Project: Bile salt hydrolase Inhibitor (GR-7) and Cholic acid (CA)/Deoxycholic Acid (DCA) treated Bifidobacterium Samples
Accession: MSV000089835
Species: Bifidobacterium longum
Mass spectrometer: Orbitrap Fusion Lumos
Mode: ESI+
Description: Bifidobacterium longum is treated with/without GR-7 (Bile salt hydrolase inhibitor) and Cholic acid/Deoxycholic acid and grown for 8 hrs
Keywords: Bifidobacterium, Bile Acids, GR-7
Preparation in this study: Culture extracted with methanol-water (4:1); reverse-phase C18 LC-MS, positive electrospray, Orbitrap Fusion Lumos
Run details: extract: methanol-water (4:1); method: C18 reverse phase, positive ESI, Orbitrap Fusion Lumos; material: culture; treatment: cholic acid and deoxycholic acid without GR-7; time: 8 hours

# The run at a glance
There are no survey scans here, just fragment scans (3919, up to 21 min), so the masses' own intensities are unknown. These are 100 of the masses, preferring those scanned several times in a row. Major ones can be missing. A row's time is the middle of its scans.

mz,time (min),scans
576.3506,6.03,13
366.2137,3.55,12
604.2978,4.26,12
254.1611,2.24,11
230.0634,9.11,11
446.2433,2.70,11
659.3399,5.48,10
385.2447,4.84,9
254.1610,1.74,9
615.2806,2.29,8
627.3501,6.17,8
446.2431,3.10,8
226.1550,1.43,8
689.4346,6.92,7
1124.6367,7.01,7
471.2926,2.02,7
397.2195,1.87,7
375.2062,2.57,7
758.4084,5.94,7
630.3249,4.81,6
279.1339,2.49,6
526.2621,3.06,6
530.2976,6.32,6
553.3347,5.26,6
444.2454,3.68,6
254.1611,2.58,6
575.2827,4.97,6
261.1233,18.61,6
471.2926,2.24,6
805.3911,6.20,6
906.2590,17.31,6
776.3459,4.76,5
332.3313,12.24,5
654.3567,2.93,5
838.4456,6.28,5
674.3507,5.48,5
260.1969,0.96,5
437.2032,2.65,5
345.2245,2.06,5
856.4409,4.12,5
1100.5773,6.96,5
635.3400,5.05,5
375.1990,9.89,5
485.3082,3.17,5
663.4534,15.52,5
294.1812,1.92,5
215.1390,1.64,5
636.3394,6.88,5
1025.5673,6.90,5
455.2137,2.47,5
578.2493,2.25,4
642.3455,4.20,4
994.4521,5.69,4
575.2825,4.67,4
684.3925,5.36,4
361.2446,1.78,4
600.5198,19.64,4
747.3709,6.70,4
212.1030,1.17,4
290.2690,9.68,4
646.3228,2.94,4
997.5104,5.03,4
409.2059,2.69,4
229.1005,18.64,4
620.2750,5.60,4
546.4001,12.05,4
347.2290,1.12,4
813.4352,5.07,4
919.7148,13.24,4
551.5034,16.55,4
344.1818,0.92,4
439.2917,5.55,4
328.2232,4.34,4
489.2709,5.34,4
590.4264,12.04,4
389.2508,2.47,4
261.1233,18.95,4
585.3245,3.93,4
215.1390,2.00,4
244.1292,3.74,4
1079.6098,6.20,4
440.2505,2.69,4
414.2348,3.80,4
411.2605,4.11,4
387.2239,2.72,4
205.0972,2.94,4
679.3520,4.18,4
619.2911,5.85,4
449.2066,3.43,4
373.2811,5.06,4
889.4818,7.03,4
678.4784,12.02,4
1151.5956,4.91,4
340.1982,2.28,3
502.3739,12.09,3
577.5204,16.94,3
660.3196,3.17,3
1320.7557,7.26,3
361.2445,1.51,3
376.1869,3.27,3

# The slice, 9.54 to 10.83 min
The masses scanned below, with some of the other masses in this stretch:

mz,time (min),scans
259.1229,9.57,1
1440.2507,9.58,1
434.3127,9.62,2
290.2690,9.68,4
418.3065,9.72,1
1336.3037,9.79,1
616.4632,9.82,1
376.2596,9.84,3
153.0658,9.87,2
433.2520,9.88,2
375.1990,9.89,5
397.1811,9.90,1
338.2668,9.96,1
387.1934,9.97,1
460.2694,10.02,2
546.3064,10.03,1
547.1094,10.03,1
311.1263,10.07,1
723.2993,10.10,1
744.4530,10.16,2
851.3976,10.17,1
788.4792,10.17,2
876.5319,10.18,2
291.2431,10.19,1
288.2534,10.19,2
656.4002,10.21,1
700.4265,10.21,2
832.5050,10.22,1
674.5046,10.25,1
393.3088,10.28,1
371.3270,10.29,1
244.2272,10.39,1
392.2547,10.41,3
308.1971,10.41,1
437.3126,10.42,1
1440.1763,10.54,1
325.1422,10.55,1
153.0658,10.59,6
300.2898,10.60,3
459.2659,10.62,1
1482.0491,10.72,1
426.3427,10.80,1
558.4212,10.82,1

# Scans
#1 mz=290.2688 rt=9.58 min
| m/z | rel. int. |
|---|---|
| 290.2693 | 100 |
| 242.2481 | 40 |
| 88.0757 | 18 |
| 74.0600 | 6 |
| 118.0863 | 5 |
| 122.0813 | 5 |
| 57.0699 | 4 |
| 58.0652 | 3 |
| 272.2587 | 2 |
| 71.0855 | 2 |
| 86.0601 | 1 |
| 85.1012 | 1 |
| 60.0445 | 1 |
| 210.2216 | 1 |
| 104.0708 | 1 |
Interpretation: Assigned product ions: 242.2481 C15H32NO+, 122.0813 C4H12NO3+, 118.0863 C5H12NO2+, 88.0757 C4H10NO+, 74.0600 C3H8NO+, 57.0699 C4H9+. Ion formula probably C16H36NO3+. (p = 0.50).
Candidates for C16H36NO3 [M]+, with the chance of each: dodecyl-hydroxy-bis(2-hydroxyethyl)azanium, CCCCCCCCCCCC[N+](O)(CCO)CCO (0.43) | something else (0.57)

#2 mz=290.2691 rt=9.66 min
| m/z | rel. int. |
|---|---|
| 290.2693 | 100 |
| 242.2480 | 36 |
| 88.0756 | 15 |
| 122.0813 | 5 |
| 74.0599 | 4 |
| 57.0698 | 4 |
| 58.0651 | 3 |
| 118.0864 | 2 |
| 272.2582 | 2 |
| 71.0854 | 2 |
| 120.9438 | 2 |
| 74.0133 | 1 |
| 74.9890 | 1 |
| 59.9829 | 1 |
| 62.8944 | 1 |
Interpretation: Composition C16H36NO3+; not identified further. (p = 0.99) Class: Organonitrogen compounds.

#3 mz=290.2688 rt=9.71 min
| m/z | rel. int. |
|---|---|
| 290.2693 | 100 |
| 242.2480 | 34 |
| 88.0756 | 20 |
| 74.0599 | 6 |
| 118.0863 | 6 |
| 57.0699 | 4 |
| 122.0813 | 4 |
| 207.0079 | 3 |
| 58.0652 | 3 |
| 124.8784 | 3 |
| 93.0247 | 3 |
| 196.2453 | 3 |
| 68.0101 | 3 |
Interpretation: Peaks explained: 242.2480 C15H32NO+, 88.0756 C4H10NO+. Ion formula probably C16H36NO3+. (p = 0.50).
Candidates for C16H36NO3 [M]+, with the chance of each: dodecyl-hydroxy-bis(2-hydroxyethyl)azanium, CCCCCCCCCCCC[N+](O)(CCO)CCO (0.43) | something else (0.57)

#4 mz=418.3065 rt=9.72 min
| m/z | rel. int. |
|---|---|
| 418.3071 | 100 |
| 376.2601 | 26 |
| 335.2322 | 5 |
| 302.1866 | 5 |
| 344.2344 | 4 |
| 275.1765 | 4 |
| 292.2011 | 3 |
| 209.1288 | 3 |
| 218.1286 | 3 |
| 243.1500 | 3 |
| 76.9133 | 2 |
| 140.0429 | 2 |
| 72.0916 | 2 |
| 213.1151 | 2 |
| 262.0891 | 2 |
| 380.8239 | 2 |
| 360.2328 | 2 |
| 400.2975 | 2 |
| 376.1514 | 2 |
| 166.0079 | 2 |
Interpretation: Peaks explained: 376.2601 C21H34N3O3+, 335.2322 C19H31N2O3+, 302.1866 C17H24N3O2+, 292.2011 C16H26N3O2+. C24H40N3O3+; most likely C24H39N3O3 as [M+H]+. No structure assigned. (p = 0.92)

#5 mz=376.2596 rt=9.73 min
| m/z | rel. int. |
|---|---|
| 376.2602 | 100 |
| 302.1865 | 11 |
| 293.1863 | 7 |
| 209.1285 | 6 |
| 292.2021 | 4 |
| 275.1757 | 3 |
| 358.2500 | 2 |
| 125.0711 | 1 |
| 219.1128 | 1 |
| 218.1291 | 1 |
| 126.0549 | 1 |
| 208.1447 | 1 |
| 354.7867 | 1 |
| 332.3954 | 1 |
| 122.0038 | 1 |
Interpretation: Composition C21H34N3O3+; not identified further. (p = 0.94) Class: Benzene and substituted derivatives.

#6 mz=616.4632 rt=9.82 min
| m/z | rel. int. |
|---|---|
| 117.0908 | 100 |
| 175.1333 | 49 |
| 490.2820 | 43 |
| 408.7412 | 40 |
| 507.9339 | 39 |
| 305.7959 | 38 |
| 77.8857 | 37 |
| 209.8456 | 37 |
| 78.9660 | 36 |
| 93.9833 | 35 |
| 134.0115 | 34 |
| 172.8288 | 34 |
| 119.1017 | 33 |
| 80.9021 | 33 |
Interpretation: Composition C30H66NO11+; not identified further. A better scan would help confirm this. Some main peaks are unassigned, so the spectrum may be mixed.

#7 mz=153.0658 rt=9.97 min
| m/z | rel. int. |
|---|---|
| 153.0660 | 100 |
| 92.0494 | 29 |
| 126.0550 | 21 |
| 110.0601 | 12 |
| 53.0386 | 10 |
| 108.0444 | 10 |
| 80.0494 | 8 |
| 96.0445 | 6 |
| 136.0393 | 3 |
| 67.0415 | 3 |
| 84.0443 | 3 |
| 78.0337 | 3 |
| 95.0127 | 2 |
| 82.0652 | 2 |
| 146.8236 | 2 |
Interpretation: [M+H]+ of C7H8N2O2: N1-Methyl-2-pyridone-5-carboxamide, Cn1cc(C(N)=O)ccc1=O, or an isomer much like it. (p = 0.97). Class: Pyridines and derivatives.
Candidates for C7H8N2O2 [M+H]+, with the chance of each: N1-Methyl-2-pyridone-5-carboxamide, Cn1cc(C(N)=O)ccc1=O (0.48) | something else (0.52)

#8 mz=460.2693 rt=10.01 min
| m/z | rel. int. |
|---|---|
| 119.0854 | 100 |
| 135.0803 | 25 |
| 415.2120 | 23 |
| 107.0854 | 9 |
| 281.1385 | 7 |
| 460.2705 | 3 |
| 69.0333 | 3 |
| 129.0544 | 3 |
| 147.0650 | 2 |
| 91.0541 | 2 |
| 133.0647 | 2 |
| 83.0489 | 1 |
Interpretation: Precursor ion composition C26H38NO6+; no structure assigned.

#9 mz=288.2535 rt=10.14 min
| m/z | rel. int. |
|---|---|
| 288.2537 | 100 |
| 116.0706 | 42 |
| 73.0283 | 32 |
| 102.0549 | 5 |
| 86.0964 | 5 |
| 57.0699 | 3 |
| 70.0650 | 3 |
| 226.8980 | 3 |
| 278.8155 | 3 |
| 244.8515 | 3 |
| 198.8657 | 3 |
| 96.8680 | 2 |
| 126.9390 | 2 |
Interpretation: Composition C16H34NO3+; not identified further. (p = 0.99)

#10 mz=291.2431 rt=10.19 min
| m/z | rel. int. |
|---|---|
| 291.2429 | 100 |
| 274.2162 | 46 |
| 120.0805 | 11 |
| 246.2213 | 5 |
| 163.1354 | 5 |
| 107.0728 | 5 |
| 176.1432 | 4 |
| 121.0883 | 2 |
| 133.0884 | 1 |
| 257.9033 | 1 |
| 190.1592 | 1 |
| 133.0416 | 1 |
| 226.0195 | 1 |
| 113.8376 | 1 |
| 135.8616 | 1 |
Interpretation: C18H31N2O+; most likely C18H30N2O as [M+H]+. No structure assigned. (p = 0.76)

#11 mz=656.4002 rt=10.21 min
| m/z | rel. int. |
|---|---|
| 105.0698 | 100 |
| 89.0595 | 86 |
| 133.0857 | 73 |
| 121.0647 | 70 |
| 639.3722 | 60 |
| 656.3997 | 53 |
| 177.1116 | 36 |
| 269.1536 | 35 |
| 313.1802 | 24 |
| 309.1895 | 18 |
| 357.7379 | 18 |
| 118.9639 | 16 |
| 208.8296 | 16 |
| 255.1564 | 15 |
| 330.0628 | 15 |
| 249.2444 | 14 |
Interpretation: C34H58NO11+; most likely C34H54O11 as [M+NH4]+. No structure assigned. (p = 0.92).
Candidates for C34H54O11 [M+NH4]+, with the chance of each: CC(c1ccccc1)c1ccc(OCCOCCOCCOCCOCCOCCOCCOCCOCCOCCO)cc1 (in silico) (0.11) | something else (0.89)

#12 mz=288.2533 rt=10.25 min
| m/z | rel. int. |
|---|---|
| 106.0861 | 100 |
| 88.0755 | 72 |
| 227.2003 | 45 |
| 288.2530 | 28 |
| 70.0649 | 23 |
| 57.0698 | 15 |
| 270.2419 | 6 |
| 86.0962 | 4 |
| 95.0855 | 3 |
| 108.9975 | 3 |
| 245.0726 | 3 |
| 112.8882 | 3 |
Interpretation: Peaks explained: 270.2419 C16H32NO2+, 227.2003 C14H27O2+, 106.0861 C4H12NO2+, 88.0755 C4H10NO+, 70.0649 C4H8N+, 57.0698 C4H9+. Level 2: Lauryl diethanolamide | C16H33NO3 | [M+H]+ | CCCCCCCCCCCC(=O)N(CCO)CCO Chain isomers are possible. Belongs to Lipids and lipid-like molecules > Fatty Acyls.

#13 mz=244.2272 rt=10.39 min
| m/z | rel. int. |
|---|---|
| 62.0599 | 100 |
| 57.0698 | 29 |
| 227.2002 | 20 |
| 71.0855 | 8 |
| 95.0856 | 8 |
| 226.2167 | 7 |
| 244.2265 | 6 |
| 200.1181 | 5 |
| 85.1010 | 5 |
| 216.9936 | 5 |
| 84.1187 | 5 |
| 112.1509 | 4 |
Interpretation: Assigned ions: 227.2002 C14H27O2+, 71.0855 C5H11+, 62.0599 C2H8NO+, 57.0698 C4H9+. Putatively N-lauroylethanolamine (C14H29NO2, [M+H]+): C(CCCCCCCCCC)C(=O)NCCO Chain, branch and double-bond positions are not determined. Class: Organonitrogen compounds.

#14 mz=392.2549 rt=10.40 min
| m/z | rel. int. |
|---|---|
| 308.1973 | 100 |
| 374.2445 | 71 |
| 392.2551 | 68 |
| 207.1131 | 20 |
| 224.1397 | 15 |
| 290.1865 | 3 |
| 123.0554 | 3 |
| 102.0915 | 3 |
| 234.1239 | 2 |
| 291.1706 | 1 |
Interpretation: C21H34N3O4+; most likely C21H33N3O4 as [M+H]+. No structure assigned. (p = 0.99). Class: Benzene and substituted derivatives.
Candidates for C21H33N3O4 [M+H]+, with the chance of each: CC(C)(C)C(=O)Nc1cc(NC(=O)C(C)(C)C)c(O)c(NC(=O)C(C)(C)C)c1 (in silico) (0.04) | CC(C)CC(=O)Nc1cc(NC(=O)CC(C)C)c(O)c(NC(=O)CC(C)C)c1 (in silico) (0.04) | CCCCC(=O)Nc1cc(NC(=O)CCCC)c(O)c(NC(=O)CCCC)c1 (in silico) (0.03) | something else (0.89)

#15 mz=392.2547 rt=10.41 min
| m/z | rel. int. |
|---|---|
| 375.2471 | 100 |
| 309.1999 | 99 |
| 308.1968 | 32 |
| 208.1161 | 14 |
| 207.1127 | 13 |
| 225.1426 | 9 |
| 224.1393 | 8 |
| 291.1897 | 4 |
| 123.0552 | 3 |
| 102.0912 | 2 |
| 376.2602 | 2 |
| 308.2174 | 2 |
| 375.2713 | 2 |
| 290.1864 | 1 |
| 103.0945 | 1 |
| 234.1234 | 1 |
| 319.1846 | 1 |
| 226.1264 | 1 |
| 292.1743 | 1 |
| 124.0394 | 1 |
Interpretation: Composition C21H34N3O4+; not identified further. A better scan would help confirm this. Some main peaks are unassigned, so the spectrum may be mixed.

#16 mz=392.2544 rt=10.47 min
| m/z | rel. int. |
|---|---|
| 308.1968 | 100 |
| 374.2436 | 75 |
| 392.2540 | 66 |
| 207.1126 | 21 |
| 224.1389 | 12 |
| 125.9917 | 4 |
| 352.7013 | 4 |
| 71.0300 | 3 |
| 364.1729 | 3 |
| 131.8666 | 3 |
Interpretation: Composition C21H34N3O4+; not identified further. (p = 1.00) Class: Benzene and substituted derivatives.

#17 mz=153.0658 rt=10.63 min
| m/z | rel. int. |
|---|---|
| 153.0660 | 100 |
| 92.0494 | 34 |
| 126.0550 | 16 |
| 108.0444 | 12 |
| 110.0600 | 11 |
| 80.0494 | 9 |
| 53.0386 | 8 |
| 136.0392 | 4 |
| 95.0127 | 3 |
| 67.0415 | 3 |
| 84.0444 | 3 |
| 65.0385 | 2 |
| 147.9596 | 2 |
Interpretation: Peaks explained: 136.0392 C7H6NO2+, 108.0444 C6H6NO+, 95.0127 C5H3O2+, 92.0494 C6H6N+, 80.0494 C5H6N+, 53.0386 C4H5+. Level 3: C7H8N2O2 | [M+H]+ | Cn1ccc(=O)c(C(=N)O)c1 or isomer. Compound class: Organoheterocyclic compounds > Pyridines and derivatives.

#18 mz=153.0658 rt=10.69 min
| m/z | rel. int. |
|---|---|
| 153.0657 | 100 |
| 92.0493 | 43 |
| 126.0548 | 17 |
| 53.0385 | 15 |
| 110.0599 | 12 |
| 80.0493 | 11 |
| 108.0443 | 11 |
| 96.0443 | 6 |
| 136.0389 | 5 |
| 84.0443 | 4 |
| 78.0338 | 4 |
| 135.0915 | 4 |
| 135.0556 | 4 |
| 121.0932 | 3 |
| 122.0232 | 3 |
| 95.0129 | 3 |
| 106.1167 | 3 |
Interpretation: C7H8N2O2, [M+H]+: Cn1ccc(=O)c(C(=N)O)c1 or an isomer (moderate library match). (Pyridines and derivatives)

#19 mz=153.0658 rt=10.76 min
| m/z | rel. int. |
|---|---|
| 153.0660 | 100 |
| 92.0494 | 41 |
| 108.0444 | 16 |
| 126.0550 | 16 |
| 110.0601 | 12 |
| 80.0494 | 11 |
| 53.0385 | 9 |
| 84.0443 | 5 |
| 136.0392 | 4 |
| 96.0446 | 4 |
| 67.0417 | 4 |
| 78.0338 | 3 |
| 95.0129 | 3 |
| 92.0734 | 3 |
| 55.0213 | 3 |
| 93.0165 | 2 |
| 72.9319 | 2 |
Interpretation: C7H8N2O2, [M+H]+: Cn1ccc(=O)c(C(=N)O)c1 or an isomer (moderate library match). Compound class: Organoheterocyclic compounds > Pyridines and derivatives.

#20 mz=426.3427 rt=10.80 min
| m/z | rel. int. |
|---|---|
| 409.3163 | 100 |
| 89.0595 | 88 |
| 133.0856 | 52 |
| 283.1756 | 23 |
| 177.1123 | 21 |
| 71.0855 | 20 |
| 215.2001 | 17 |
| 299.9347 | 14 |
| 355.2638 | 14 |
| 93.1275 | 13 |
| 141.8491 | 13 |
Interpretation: Tentatively CCCCCCCCCOCCOCCOCCOCCOCCOCCO (C21H44O7, [M+NH4]+). (p = 0.61). Class: Organooxygen compounds.
Candidates for C21H44O7 [M+NH4]+, with the chance of each: CCCCCCCCCOCCOCCOCCOCCOCCOCCO (0.61) | something else (0.39)

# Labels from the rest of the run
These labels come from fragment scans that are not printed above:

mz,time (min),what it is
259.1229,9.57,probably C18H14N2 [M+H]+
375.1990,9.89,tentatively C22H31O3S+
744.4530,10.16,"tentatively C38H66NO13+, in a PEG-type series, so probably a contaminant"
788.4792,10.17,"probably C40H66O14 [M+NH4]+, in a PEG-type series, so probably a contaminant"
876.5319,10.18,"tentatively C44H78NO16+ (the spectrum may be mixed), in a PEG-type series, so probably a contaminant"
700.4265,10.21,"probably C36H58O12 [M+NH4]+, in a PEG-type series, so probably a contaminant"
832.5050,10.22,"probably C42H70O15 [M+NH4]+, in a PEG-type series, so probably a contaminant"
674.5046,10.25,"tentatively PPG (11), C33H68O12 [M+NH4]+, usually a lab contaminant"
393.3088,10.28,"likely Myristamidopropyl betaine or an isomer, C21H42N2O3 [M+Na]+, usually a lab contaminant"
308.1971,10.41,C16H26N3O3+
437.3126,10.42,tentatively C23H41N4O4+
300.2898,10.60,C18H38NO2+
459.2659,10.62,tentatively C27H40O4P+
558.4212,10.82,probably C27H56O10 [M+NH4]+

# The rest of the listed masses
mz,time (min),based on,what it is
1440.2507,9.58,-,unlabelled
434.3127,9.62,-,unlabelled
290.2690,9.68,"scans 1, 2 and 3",tentatively C16H36NO3+
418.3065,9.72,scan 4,probably C24H39N3O3 [M+H]+
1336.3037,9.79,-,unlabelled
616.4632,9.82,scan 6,probably C30H66NO11+ (the spectrum may be mixed)
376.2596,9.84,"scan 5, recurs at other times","C21H34N3O3+ (perhaps background, or a peak's tail)"
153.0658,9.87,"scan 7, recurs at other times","N1-Methyl-2-pyridone-5-carboxamide or an isomer, C7H8N2O2 [M+H]+ (perhaps background, or a peak's tail)"
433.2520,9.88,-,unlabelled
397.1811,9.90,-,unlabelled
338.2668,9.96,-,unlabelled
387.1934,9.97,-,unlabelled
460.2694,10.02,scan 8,C26H38NO6+
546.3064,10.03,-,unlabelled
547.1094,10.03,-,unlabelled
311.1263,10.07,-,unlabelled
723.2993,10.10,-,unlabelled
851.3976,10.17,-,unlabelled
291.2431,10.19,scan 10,probably C18H30N2O [M+H]+
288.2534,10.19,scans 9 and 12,"putatively Lauryl diethanolamide or an isomer, C16H33NO3 [M+H]+, usually a lab contaminant"
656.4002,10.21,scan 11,"probably C34H54O11 [M+NH4]+, in a PEG-type series, so probably a contaminant"
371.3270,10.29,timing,"probably [M+H]+ of the molecule that gives 393.3088 (likely Myristamidopropyl betaine or an isomer), usually a lab contaminant"
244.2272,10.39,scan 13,"putatively N-lauroylethanolamine or an isomer, C14H29NO2 [M+H]+"
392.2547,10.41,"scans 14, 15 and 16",probably C21H33N3O4 [M+H]+
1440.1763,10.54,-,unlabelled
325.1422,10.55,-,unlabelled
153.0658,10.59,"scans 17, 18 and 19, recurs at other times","tentatively Cn1ccc(=O)c(C(=N)O)c1 or an isomer, C7H8N2O2 [M+H]+ (perhaps background, or a peak's tail)"
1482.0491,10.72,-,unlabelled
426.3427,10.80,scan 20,"tentatively CCCCCCCCCOCCOCCOCCOCCOCCOCCO, C21H44O7 [M+NH4]+, usually a lab contaminant"

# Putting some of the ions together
- At 10.28 min, 2 masses probably come from one molecule, likely Myristamidopropyl betaine or an isomer (C21H42N2O3), usually a lab contaminant: 393.3088 [M+Na]+ and 371.3270 [M+H]+.